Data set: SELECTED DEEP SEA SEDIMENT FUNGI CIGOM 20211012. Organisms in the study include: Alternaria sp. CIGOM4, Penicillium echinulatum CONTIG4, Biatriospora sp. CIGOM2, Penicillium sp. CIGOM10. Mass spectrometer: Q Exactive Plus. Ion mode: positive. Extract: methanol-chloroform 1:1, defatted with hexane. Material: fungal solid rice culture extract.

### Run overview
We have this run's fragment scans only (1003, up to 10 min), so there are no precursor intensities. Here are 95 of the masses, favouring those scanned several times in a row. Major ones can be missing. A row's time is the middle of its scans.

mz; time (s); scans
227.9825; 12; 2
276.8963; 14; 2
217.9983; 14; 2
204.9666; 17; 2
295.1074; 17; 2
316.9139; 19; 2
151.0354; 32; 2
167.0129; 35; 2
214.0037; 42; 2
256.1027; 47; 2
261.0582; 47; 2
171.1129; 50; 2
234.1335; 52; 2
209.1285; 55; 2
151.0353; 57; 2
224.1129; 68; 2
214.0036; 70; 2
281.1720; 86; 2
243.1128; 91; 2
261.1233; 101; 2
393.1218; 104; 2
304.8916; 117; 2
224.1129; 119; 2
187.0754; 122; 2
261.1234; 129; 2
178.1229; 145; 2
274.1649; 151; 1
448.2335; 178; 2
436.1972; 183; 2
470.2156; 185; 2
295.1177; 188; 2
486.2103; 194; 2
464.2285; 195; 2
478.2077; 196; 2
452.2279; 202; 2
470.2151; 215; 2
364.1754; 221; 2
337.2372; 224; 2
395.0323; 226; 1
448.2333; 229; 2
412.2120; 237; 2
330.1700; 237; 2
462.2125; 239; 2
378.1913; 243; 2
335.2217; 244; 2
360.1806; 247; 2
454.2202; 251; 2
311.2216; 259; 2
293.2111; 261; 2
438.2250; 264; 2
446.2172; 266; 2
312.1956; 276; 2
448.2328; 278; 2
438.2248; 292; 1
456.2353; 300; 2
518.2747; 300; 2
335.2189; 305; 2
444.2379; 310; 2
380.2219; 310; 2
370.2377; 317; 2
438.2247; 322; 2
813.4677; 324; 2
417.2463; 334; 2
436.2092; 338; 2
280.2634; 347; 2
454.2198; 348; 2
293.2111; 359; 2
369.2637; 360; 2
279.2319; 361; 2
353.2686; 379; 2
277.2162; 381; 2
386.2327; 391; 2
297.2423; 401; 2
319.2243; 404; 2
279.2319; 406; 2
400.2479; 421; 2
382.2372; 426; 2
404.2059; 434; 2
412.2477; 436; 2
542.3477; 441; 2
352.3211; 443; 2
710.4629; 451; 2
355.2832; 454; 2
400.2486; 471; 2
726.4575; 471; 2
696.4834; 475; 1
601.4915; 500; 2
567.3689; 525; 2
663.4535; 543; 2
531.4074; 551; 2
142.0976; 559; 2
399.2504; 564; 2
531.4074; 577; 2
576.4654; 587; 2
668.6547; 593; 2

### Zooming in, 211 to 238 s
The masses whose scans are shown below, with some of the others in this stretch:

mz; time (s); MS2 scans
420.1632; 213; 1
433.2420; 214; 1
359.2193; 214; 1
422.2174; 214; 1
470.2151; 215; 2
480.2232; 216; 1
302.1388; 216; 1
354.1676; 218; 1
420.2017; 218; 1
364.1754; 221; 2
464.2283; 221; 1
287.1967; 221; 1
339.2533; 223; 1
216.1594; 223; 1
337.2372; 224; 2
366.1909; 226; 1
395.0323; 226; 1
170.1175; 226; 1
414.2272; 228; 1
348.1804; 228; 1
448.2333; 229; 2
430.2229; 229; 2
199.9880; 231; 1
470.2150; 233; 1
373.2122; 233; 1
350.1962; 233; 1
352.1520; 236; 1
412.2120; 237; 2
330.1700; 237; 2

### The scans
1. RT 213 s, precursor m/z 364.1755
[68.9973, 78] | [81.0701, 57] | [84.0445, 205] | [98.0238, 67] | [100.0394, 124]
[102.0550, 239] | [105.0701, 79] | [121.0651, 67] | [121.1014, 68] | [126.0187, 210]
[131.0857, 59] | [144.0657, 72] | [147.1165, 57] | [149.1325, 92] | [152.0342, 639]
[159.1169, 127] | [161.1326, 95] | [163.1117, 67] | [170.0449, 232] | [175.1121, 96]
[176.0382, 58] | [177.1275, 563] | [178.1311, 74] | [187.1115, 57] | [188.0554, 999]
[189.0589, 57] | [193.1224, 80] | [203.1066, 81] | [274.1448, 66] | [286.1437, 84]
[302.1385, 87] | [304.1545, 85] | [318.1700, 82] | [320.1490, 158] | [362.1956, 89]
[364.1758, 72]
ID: Ion formula C19H26NO6+; adduct and structure open. (p = 1.00).
Peaks:
m/z 364.1758 C19H26NO6+ precursor
m/z 320.1490 C17H22NO5+ (loss of C2H4O)
m/z 318.1700 C18H24NO4+ (loss of CH2O2)
m/z 304.1545 C17H22NO4+ (loss of C2H4O2)
m/z 302.1385 C17H20NO4+ (loss of C2H6O2)
m/z 286.1437 C17H20NO3+ (loss of C2H6O3)
m/z 274.1448 C16H20NO3+ (loss of C3H6O3)
m/z 203.1066 C13H15O2+
m/z 193.1224 C12H17O2+
m/z 188.0554 C7H10NO5+
m/z 187.1115 C13H15O+
m/z 177.1275 C12H17O+
m/z 175.1121 C12H15O+
m/z 170.0449 C7H8NO4+
m/z 163.1117 C11H15O+
m/z 152.0342 C7H6NO3+
m/z 149.1325 C11H17+
m/z 147.1165 C11H15+
m/z 144.0657 C6H10NO3+
m/z 131.0857 C10H11+
m/z 126.0187 C5H4NO3+
m/z 121.1014 C9H13+
m/z 121.0651 C8H9O+
m/z 105.0701 C8H9+
m/z 102.0550 C4H8NO2+
m/z 100.0394 C4H6NO2+
m/z 98.0238 C4H4NO2+
m/z 84.0445 C4H6NO+
m/z 81.0701 C6H9+
m/z 68.9973 C3HO2+

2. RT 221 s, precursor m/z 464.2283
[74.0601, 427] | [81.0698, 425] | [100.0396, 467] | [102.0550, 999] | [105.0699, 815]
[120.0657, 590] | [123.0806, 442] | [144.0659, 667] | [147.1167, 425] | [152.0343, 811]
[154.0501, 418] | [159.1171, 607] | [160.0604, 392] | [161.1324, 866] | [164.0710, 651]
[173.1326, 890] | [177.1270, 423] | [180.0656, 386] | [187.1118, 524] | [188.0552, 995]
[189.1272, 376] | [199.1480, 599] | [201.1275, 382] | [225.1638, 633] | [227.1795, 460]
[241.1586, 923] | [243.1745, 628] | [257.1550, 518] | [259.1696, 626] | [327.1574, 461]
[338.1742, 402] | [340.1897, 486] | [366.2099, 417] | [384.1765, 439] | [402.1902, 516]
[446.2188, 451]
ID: Ion formula C24H34NO8+; adduct and structure open. (p = 0.99).
Peaks:
m/z 446.2188 C24H32NO7+ (loss of H2O)
m/z 402.1902 C22H28NO6+ (loss of C2H6O2)
m/z 338.1742 C21H24NO3+
m/z 259.1696 C17H23O2+
m/z 243.1745 C17H23O+
m/z 241.1586 C17H21O+
m/z 227.1795 C17H23+
m/z 225.1638 C17H21+
m/z 201.1275 C14H17O+
m/z 199.1480 C15H19+
m/z 189.1272 C13H17O+
m/z 188.0552 C7H10NO5+
m/z 187.1118 C13H15O+
m/z 180.0656 C9H10NO3+
m/z 177.1270 C12H17O+
m/z 173.1326 C13H17+
m/z 164.0710 C9H10NO2+
m/z 160.0604 C6H10NO4+
m/z 154.0501 C7H8NO3+
m/z 152.0343 C7H6NO3+
m/z 147.1167 C11H15+
m/z 144.0659 C6H10NO3+
m/z 123.0806 C8H11O+
m/z 120.0657 C4H10NO3+
m/z 105.0699 C8H9+
m/z 102.0550 C4H8NO2+
m/z 100.0396 C4H6NO2+
m/z 81.0698 C6H9+
m/z 74.0601 C3H8NO+

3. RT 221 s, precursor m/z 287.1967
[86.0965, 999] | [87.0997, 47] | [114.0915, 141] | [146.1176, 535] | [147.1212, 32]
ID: Ion C14H27N2O4+, likely [M+H]+ of C14H26N2O4; structure open. (p = 0.99). Likely class: Carboxylic acids and derivatives.
Peaks:
m/z 146.1176 C7H16NO2+
m/z 114.0915 C6H12NO+
m/z 86.0965 C5H12N+

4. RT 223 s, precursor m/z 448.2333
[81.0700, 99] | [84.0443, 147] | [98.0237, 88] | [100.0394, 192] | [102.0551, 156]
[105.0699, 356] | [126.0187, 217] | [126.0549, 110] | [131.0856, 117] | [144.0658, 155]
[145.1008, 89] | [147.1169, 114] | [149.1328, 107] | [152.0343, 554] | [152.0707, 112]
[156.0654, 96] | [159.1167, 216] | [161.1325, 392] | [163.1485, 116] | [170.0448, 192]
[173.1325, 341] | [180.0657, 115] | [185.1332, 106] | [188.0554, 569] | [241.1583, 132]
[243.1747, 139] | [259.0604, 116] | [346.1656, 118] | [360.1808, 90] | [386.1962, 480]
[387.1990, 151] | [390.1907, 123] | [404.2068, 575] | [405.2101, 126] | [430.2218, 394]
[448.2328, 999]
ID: Ion C24H34NO7+, likely [M+H]+ of C24H33NO7; structure open. (p = 0.93).
Peaks:
m/z 448.2328 C24H34NO7+ precursor
m/z 430.2218 C24H32NO6+ (loss of H2O)
m/z 404.2068 C22H30NO6+ (loss of C2H4O)
m/z 390.1907 C21H28NO6+ (loss of C3H6O)
m/z 386.1962 C22H28NO5+ (loss of C2H6O2)
m/z 360.1808 C20H26NO5+ (loss of C4H8O2)
m/z 346.1656 C19H24NO5+
m/z 259.0604 C14H11O5+
m/z 243.1747 C17H23O+
m/z 241.1583 C17H21O+
m/z 188.0554 C7H10NO5+
m/z 185.1332 C14H17+
m/z 180.0657 C9H10NO3+
m/z 173.1325 C13H17+
m/z 170.0448 C7H8NO4+
m/z 163.1485 C12H19+
m/z 156.0654 C7H10NO3+
m/z 152.0707 C8H10NO2+
m/z 152.0343 C7H6NO3+
m/z 149.1328 C11H17+
m/z 147.1169 C11H15+
m/z 145.1008 C11H13+
m/z 144.0658 C6H10NO3+
m/z 131.0856 C10H11+
m/z 126.0549 C6H8NO2+
m/z 126.0187 C5H4NO3+
m/z 105.0699 C8H9+
m/z 102.0551 C4H8NO2+
m/z 100.0394 C4H6NO2+
m/z 98.0237 C4H4NO2+
m/z 84.0443 C4H6NO+
m/z 81.0700 C6H9+

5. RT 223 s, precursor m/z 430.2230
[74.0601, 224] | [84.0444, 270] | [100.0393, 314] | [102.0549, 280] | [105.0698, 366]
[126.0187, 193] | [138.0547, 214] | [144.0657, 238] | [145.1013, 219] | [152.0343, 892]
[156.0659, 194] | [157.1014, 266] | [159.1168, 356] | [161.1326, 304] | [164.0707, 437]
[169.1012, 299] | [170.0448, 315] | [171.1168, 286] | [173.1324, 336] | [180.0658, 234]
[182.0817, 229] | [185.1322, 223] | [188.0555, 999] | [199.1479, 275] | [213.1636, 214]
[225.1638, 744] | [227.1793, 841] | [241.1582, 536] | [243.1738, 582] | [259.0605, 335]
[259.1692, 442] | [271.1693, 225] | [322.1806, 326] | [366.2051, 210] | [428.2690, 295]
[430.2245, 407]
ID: Ion C24H32NO6+, likely [M+H]+ of C24H31NO6; structure open. (p = 0.95).
Peaks:
m/z 430.2245 C24H32NO6+ precursor
m/z 366.2051 C20H30O6+•
m/z 322.1806 C21H24NO2+
m/z 271.1693 C18H23O2+
m/z 259.1692 C17H23O2+
m/z 259.0605 C14H11O5+
m/z 243.1738 C17H23O+
m/z 241.1582 C17H21O+
m/z 227.1793 C17H23+
m/z 225.1638 C17H21+
m/z 213.1636 C16H21+
m/z 199.1479 C15H19+
m/z 188.0555 C7H10NO5+
m/z 185.1322 C14H17+
m/z 182.0817 C9H12NO3+
m/z 180.0658 C9H10NO3+
m/z 173.1324 C13H17+
m/z 171.1168 C13H15+
m/z 170.0448 C7H8NO4+
m/z 169.1012 C13H13+
m/z 164.0707 C9H10NO2+
m/z 157.1014 C12H13+
m/z 156.0659 C7H10NO3+
m/z 152.0343 C7H6NO3+
m/z 145.1013 C11H13+
m/z 144.0657 C6H10NO3+
m/z 138.0547 C7H8NO2+
m/z 126.0187 C5H4NO3+
m/z 105.0698 C8H9+
m/z 102.0549 C4H8NO2+
m/z 100.0393 C4H6NO2+
m/z 84.0444 C4H6NO+
m/z 74.0601 C3H8NO+

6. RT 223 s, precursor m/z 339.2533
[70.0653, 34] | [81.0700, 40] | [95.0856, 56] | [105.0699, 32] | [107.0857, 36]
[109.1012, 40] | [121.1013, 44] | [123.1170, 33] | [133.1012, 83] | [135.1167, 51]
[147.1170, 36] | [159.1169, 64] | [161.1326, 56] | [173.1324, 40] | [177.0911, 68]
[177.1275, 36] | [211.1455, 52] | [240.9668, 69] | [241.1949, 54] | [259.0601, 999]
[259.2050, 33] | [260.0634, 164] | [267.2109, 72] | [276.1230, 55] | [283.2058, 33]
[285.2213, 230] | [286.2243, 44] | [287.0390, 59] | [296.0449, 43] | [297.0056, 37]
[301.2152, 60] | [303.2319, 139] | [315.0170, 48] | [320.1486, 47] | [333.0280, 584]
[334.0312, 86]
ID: Ion formula probably C20H35O4+. Some main peaks are unassigned, so the spectrum may be mixed.

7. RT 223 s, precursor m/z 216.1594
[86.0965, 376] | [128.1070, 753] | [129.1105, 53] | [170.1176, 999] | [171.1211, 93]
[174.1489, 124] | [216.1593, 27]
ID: Ethyl 3-(N-butylacetamido)propionate, CCCCN(CCC(=O)OCC)C(C)=O; C11H21NO3, [M+H]+. No standard was run. (p = 0.95). Likely class: Carboxylic acids and derivatives.
Chance of each structure for C11H21NO3 [M+H]+:
Ethyl 3-(N-butylacetamido)propionate, CCCCN(CCC(=O)OCC)C(C)=O, p=95%
something else, p=5%
Peaks:
m/z 216.1593 C11H22NO3+ precursor
m/z 174.1489 C9H20NO2+ (loss of C2H2O)
m/z 170.1176 C9H16NO2+ (loss of C2H6O)
m/z 128.1070 C7H14NO+ (piece *CN(CCCC)C(C)=O)
m/z 86.0965 C5H12N+

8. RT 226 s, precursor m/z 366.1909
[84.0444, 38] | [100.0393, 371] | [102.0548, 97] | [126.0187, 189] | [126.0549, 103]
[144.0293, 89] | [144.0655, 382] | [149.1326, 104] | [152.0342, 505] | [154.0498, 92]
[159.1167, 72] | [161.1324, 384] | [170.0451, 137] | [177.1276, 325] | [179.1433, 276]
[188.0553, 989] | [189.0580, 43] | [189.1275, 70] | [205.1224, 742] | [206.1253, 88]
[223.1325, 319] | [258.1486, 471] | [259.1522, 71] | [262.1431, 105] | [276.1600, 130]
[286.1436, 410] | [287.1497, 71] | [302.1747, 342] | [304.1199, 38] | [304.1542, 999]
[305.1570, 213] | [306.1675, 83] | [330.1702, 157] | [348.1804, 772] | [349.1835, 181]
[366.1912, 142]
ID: Ion C19H28NO6+, likely [M+H]+ of C19H27NO6; structure open. (p = 0.96).
Peaks:
m/z 366.1912 C19H28NO6+ precursor
m/z 348.1804 C19H26NO5+ (loss of H2O)
m/z 330.1702 C19H24NO4+ (loss of 2 H2O)
m/z 304.1542 C17H22NO4+ (loss of C2H6O2)
m/z 302.1747 C18H24NO3+ (loss of CH2O2 + H2O)
m/z 286.1436 C17H20NO3+
m/z 276.1600 C16H22NO3+ (loss of C3H6O3)
m/z 262.1431 C15H20NO3+
m/z 258.1486 C16H20NO2+
m/z 223.1325 C13H19O3+
m/z 205.1224 C13H17O2+
m/z 189.1275 C13H17O+
m/z 188.0553 C7H10NO5+
m/z 179.1433 C12H19O+
m/z 177.1276 C12H17O+
m/z 170.0451 C7H8NO4+
m/z 154.0498 C7H8NO3+
m/z 152.0342 C7H6NO3+
m/z 149.1326 C11H17+
m/z 144.0655 C6H10NO3+
m/z 144.0293 C5H6NO4+
m/z 126.0549 C6H8NO2+
m/z 126.0187 C5H4NO3+
m/z 102.0548 C4H8NO2+
m/z 100.0393 C4H6NO2+

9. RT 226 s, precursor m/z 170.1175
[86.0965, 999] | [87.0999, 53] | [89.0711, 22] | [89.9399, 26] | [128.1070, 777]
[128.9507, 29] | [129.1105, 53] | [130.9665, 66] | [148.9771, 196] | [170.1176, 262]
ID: Ion formula C9H16NO2+; adduct and structure open. May be an in-source fragment. (p = 0.99).
Peaks:
m/z 170.1176 C9H16NO2+ precursor
m/z 128.1070 C7H14NO+ (loss of C2H2O)
m/z 86.0965 C5H12N+ (loss of C4H4O2)

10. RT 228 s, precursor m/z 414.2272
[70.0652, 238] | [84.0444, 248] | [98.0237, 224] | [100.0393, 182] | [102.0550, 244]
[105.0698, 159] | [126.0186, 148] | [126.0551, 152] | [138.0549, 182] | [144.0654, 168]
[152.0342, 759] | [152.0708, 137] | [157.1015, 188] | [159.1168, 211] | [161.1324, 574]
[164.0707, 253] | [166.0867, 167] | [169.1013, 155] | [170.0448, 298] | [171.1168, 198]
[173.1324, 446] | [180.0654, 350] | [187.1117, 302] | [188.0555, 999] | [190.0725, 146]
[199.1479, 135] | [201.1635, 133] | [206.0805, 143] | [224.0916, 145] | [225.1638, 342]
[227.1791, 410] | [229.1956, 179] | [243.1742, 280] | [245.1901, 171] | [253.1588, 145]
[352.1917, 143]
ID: Ion C24H32NO5+, likely [M+H]+ of C24H31NO5; structure open. (p = 0.96).
Peaks:
m/z 352.1917 C22H26NO3+ (loss of C2H6O2)
m/z 253.1588 C18H21O+
m/z 245.1901 C17H25O+
m/z 243.1742 C17H23O+
m/z 229.1956 C17H25+
m/z 227.1791 C17H23+
m/z 225.1638 C17H21+
m/z 224.0916 C11H14NO4+
m/z 206.0805 C11H12NO3+
m/z 201.1635 C15H21+
m/z 199.1479 C15H19+
m/z 188.0555 C7H10NO5+
m/z 187.1117 C13H15O+
m/z 180.0654 C9H10NO3+
m/z 173.1324 C13H17+
m/z 171.1168 C13H15+
m/z 170.0448 C7H8NO4+
m/z 169.1013 C13H13+
m/z 166.0867 C9H12NO2+
m/z 164.0707 C9H10NO2+
m/z 157.1015 C12H13+
m/z 152.0708 C8H10NO2+
m/z 152.0342 C7H6NO3+
m/z 144.0654 C6H10NO3+
m/z 138.0549 C7H8NO2+
m/z 126.0551 C6H8NO2+
m/z 126.0186 C5H4NO3+
m/z 105.0698 C8H9+
m/z 102.0550 C4H8NO2+
m/z 100.0393 C4H6NO2+
m/z 98.0237 C4H4NO2+
m/z 84.0444 C4H6NO+
m/z 70.0652 C4H8N+

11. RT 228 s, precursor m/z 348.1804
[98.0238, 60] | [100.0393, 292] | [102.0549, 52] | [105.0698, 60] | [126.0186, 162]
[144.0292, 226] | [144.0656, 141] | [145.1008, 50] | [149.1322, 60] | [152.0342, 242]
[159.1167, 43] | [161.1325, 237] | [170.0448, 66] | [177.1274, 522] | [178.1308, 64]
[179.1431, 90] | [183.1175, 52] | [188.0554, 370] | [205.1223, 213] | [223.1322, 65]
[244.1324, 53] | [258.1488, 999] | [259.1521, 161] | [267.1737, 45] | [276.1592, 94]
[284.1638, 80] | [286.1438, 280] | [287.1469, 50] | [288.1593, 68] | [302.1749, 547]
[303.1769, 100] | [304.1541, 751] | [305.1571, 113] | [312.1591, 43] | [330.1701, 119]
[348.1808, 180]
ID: Ion formula C19H26NO5+; adduct and structure open. (p = 1.00).
Peaks:
m/z 348.1808 C19H26NO5+ precursor
m/z 330.1701 C19H24NO4+ (loss of H2O)
m/z 312.1591 C19H22NO3+ (loss of 2 H2O)
m/z 304.1541 C17H22NO4+ (loss of C2H4O)
m/z 302.1749 C18H24NO3+ (loss of CH2O2)
m/z 288.1593 C17H22NO3+ (loss of C2H4O2)
m/z 286.1438 C17H20NO3+ (loss of C2H6O2)
m/z 284.1638 C18H22NO2+ (loss of CH2O2 + H2O)
m/z 276.1592 C16H22NO3+ (loss of C3H4O2)
m/z 258.1488 C16H20NO2+ (loss of C3H6O3)
m/z 244.1324 C15H18NO2+
m/z 223.1322 C13H19O3+
m/z 205.1223 C13H17O2+
m/z 188.0554 C7H10NO5+
m/z 183.1175 C14H15+
m/z 179.1431 C12H19O+
m/z 177.1274 C12H17O+
m/z 170.0448 C7H8NO4+
m/z 152.0342 C7H6NO3+
m/z 149.1322 C11H17+
m/z 145.1008 C11H13+
m/z 144.0656 C6H10NO3+
m/z 144.0292 C5H6NO4+
m/z 126.0186 C5H4NO3+
m/z 105.0698 C8H9+
m/z 102.0549 C4H8NO2+
m/z 100.0393 C4H6NO2+
m/z 98.0238 C4H4NO2+

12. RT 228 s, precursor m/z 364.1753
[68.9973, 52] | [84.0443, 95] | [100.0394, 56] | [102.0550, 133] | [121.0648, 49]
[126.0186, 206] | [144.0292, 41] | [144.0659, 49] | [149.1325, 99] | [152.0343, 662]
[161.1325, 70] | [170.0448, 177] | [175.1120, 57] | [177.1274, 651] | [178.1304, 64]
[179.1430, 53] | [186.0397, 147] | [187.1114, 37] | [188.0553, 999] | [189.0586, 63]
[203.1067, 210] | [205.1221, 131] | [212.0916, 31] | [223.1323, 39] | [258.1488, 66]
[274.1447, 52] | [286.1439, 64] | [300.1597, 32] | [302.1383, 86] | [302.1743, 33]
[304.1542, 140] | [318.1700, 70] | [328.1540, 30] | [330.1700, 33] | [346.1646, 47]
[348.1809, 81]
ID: Ion C19H26NO6+, likely [M+H]+ of C19H25NO6; structure open. (p = 0.97).
Peaks:
m/z 346.1646 C19H24NO5+ (loss of H2O)
m/z 318.1700 C18H24NO4+ (loss of CH2O2)
m/z 304.1542 C17H22NO4+ (loss of C2H4O2)
m/z 302.1383 C17H20NO4+ (loss of C2H6O2)
m/z 286.1439 C17H20NO3+ (loss of C2H6O3)
m/z 274.1447 C16H20NO3+ (loss of C3H6O3)
m/z 258.1488 C16H20NO2+
m/z 205.1221 C13H17O2+
m/z 203.1067 C13H15O2+
m/z 188.0553 C7H10NO5+
m/z 186.0397 C7H8NO5+
m/z 179.1430 C12H19O+
m/z 177.1274 C12H17O+
m/z 175.1120 C12H15O+
m/z 170.0448 C7H8NO4+
m/z 152.0343 C7H6NO3+
m/z 149.1325 C11H17+
m/z 144.0659 C6H10NO3+
m/z 144.0292 C5H6NO4+
m/z 126.0186 C5H4NO3+
m/z 121.0648 C8H9O+
m/z 102.0550 C4H8NO2+
m/z 100.0394 C4H6NO2+
m/z 84.0443 C4H6NO+
m/z 68.9973 C3HO2+

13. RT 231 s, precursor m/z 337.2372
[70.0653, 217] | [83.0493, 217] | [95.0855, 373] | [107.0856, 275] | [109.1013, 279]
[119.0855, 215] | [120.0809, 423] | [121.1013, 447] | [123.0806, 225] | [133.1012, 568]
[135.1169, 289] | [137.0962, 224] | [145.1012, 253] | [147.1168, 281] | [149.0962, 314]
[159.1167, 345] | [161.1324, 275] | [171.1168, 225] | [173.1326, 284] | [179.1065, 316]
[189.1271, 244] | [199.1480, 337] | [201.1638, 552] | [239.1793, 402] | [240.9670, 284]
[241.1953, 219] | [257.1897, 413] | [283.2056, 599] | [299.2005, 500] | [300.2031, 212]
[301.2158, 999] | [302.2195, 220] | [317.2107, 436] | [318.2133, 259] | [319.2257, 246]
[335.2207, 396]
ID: Formula only (level 4): ion C20H33O4+; adduct uncertain.
Peaks:
m/z 301.2158 C20H29O2+ (loss of 2 H2O)
m/z 283.2056 C20H27O+ (loss of 3 H2O)
m/z 257.1897 C18H25O+
m/z 241.1953 C18H25+
m/z 239.1793 C18H23+
m/z 201.1638 C15H21+
m/z 189.1271 C13H17O+
m/z 179.1065 C11H15O2+
m/z 173.1326 C13H17+
m/z 171.1168 C13H15+
m/z 149.0962 C10H13O+
m/z 147.1168 C11H15+
m/z 145.1012 C11H13+
m/z 137.0962 C9H13O+
m/z 135.1169 C10H15+
m/z 133.1012 C10H13+
m/z 123.0806 C8H11O+
m/z 121.1013 C9H13+
m/z 119.0855 C9H11+
m/z 109.1013 C8H13+
m/z 107.0856 C8H11+
m/z 95.0855 C7H11+
m/z 83.0493 C5H7O+

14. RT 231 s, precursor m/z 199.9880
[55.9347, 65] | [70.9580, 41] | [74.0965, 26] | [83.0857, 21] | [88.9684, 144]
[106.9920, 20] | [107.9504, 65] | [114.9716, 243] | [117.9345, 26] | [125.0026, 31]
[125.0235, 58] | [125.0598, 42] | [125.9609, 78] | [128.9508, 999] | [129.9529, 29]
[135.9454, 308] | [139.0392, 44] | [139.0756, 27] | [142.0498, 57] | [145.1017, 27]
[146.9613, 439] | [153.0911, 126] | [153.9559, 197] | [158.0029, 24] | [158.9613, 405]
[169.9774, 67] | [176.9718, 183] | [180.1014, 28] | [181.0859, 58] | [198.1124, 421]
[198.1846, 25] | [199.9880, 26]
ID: Likely inorganic or metal-containing ion. (p = 0.80)

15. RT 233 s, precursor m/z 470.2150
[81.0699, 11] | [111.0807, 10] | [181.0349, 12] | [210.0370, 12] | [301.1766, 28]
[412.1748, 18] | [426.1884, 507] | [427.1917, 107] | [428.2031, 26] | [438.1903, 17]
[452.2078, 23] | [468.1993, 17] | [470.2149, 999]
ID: Appears at about the same time as scan 4, and together they fit one molecule, C24H33NO7, as [M+H]+ there and [M+Na]+ here. So this ion is probably C24H33NNaO7+.
Peaks:
m/z 470.2149 C24H33NNaO7+ precursor
m/z 428.2031 C22H31NNaO6+ (loss of C2H2O)
m/z 426.1884 C22H29NNaO6+ (loss of C2H4O)
m/z 301.1766 C17H26NaO3+

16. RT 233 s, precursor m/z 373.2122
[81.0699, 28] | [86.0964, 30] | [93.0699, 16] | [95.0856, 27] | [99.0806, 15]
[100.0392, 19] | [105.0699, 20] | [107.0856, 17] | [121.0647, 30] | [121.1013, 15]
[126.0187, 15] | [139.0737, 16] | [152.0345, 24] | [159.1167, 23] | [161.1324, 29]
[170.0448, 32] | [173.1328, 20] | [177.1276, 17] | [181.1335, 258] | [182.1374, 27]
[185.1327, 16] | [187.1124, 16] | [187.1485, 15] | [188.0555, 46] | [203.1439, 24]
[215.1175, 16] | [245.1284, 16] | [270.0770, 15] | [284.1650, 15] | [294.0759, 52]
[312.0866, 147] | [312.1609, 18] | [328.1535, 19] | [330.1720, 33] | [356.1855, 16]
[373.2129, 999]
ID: By mass alone: 173.1328 C13H17+, 170.0448 C7H8NO4+, 126.0187 C5H4NO3+, 121.1013 C9H13+, 121.0647 C8H9O+, 107.0856 C8H11+, 105.0699 C8H9+, 100.0392 C4H6NO2+, 99.0806 C6H11O+, 95.0856 C7H11+, 93.0699 C7H9+, 86.0964 C5H12N+, 81.0699 C6H9+. Formula: undetermined. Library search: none.

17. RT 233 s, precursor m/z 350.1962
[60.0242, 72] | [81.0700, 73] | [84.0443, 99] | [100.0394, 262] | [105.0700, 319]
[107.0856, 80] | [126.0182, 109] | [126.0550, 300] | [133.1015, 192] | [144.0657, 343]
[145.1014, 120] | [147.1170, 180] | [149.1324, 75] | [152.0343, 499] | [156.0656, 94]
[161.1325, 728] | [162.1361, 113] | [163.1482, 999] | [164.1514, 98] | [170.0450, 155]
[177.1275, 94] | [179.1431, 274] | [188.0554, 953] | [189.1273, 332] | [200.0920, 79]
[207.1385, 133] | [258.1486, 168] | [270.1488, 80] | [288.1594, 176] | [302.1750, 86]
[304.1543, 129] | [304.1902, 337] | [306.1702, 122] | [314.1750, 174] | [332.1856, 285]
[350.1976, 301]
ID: Ion C19H28NO5+, likely [M+H]+ of C19H27NO5; structure open. (p = 0.92).
Peaks:
m/z 350.1976 C19H28NO5+ precursor
m/z 332.1856 C19H26NO4+ (loss of H2O)
m/z 314.1750 C19H24NO3+ (loss of 2 H2O)
m/z 306.1702 C17H24NO4+ (loss of C2H4O)
m/z 304.1902 C18H26NO3+ (loss of CH2O2)
m/z 304.1543 C17H22NO4+ (loss of C2H6O)
m/z 302.1750 C18H24NO3+ (loss of CH4O2)
m/z 288.1594 C17H22NO3+ (loss of C2H6O2)
m/z 270.1488 C17H20NO2+
m/z 258.1486 C16H20NO2+ (loss of C3H8O3)
m/z 207.1385 C13H19O2+
m/z 200.0920 C9H14NO4+
m/z 189.1273 C13H17O+
m/z 188.0554 C7H10NO5+
m/z 179.1431 C12H19O+
m/z 177.1275 C12H17O+
m/z 170.0450 C7H8NO4+
m/z 163.1482 C12H19+
m/z 156.0656 C7H10NO3+
m/z 152.0343 C7H6NO3+
m/z 149.1324 C11H17+
m/z 147.1170 C11H15+
m/z 145.1014 C11H13+
m/z 144.0657 C6H10NO3+
m/z 133.1015 C10H13+
m/z 126.0550 C6H8NO2+
m/z 126.0182 C5H4NO3+
m/z 107.0856 C8H11+
m/z 105.0700 C8H9+
m/z 100.0394 C4H6NO2+
m/z 84.0443 C4H6NO+
m/z 81.0700 C6H9+

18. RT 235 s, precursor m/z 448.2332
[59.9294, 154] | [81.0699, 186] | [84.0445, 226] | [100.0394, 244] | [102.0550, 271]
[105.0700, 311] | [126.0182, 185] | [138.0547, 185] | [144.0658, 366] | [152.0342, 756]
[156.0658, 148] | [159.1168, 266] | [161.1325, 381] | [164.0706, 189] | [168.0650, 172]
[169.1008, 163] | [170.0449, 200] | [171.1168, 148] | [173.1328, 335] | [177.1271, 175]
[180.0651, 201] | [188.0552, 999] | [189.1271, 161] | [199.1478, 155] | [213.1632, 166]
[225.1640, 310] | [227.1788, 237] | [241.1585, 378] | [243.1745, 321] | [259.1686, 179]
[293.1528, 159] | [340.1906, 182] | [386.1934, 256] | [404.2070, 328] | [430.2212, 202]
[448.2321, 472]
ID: Ion C24H34NO7+, likely [M+H]+ of C24H33NO7; structure open. (p = 0.95).
Peaks:
m/z 448.2321 C24H34NO7+ precursor
m/z 430.2212 C24H32NO6+ (loss of H2O)
m/z 404.2070 C22H30NO6+ (loss of C2H4O)
m/z 340.1906 C21H26NO3+
m/z 259.1686 C17H23O2+
m/z 243.1745 C17H23O+
m/z 241.1585 C17H21O+
m/z 227.1788 C17H23+
m/z 225.1640 C17H21+
m/z 213.1632 C16H21+
m/z 199.1478 C15H19+
m/z 189.1271 C13H17O+
m/z 188.0552 C7H10NO5+
m/z 180.0651 C9H10NO3+
m/z 177.1271 C12H17O+
m/z 173.1328 C13H17+
m/z 171.1168 C13H15+
m/z 170.0449 C7H8NO4+
m/z 169.1008 C13H13+
m/z 168.0650 C8H10NO3+
m/z 164.0706 C9H10NO2+
m/z 156.0658 C7H10NO3+
m/z 152.0342 C7H6NO3+
m/z 144.0658 C6H10NO3+
m/z 138.0547 C7H8NO2+
m/z 126.0182 C5H4NO3+
m/z 105.0700 C8H9+
m/z 102.0550 C4H8NO2+
m/z 100.0394 C4H6NO2+
m/z 84.0445 C4H6NO+
m/z 81.0699 C6H9+

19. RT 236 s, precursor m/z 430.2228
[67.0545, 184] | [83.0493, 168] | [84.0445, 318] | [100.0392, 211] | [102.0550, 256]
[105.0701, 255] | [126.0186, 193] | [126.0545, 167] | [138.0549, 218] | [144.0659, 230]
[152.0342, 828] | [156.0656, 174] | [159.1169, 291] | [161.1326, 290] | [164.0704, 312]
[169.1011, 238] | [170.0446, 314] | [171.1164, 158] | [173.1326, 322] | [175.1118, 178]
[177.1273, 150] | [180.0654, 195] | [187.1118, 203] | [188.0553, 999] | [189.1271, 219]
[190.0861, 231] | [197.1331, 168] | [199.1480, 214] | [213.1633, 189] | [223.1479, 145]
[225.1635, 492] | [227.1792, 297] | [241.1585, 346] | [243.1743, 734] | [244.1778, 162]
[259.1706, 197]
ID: Ion C24H32NO6+, likely [M+H]+ of C24H31NO6; structure open. (p = 0.95).
Peaks:
m/z 243.1743 C17H23O+
m/z 241.1585 C17H21O+
m/z 227.1792 C17H23+
m/z 225.1635 C17H21+
m/z 223.1479 C17H19+
m/z 213.1633 C16H21+
m/z 199.1480 C15H19+
m/z 197.1331 C15H17+
m/z 190.0861 C11H12NO2+
m/z 189.1271 C13H17O+
m/z 188.0553 C7H10NO5+
m/z 187.1118 C13H15O+
m/z 180.0654 C9H10NO3+
m/z 177.1273 C12H17O+
m/z 175.1118 C12H15O+
m/z 173.1326 C13H17+
m/z 171.1164 C13H15+
m/z 170.0446 C7H8NO4+
m/z 169.1011 C13H13+
m/z 164.0704 C9H10NO2+
m/z 156.0656 C7H10NO3+
m/z 152.0342 C7H6NO3+
m/z 144.0659 C6H10NO3+
m/z 138.0549 C7H8NO2+
m/z 126.0545 C6H8NO2+
m/z 126.0186 C5H4NO3+
m/z 105.0701 C8H9+
m/z 102.0550 C4H8NO2+
m/z 100.0392 C4H6NO2+
m/z 84.0445 C4H6NO+
m/z 83.0493 C5H7O+
m/z 67.0545 C5H7+

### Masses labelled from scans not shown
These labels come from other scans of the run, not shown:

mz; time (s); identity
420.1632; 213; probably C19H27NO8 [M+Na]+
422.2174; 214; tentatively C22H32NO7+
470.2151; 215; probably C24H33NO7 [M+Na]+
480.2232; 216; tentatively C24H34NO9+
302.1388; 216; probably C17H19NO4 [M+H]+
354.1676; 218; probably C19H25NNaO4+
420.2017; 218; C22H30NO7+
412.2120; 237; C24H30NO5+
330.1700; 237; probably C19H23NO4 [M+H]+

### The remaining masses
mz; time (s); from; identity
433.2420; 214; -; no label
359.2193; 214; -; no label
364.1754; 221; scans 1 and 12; probably C19H25NO6 [M+H]+
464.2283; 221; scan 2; C24H34NO8+
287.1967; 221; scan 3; probably C14H26N2O4 [M+H]+
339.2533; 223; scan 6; tentatively C20H35O4+ (the spectrum may be mixed)
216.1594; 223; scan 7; Ethyl 3-(N-butylacetamido)propionate, C11H21NO3 [M+H]+
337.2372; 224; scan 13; C20H33O4+
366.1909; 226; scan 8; probably C19H27NO6 [M+H]+
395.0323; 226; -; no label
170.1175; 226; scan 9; C9H16NO2+
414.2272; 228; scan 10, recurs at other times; probably C24H31NO5 [M+H]+ (perhaps background, or a peak's tail)
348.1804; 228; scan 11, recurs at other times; C19H26NO5+ (perhaps background, or a peak's tail)
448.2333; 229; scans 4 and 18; probably C24H33NO7 [M+H]+
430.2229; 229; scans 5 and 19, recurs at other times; probably C24H31NO6 [M+H]+ (perhaps background, or a peak's tail)
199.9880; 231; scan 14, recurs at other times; probably an inorganic or metal-containing ion (perhaps background, or a peak's tail)
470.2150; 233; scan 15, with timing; probably [M+Na]+ of the molecule that gives 448.2333 (C24H33NO7)
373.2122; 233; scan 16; no label
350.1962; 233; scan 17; probably C19H27NO5 [M+H]+
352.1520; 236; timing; probably [M+Na]+ of the molecule that gives 330.1700 (C19H23NO4)

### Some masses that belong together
- At 229 s, 2 masses probably come from one molecule, C24H33NO7: 448.2333 [M+H]+ and 470.2150 [M+Na]+.
- At 237 s, 2 masses probably come from one molecule, C19H23NO4: 330.1700 [M+H]+ and 352.1520 [M+Na]+.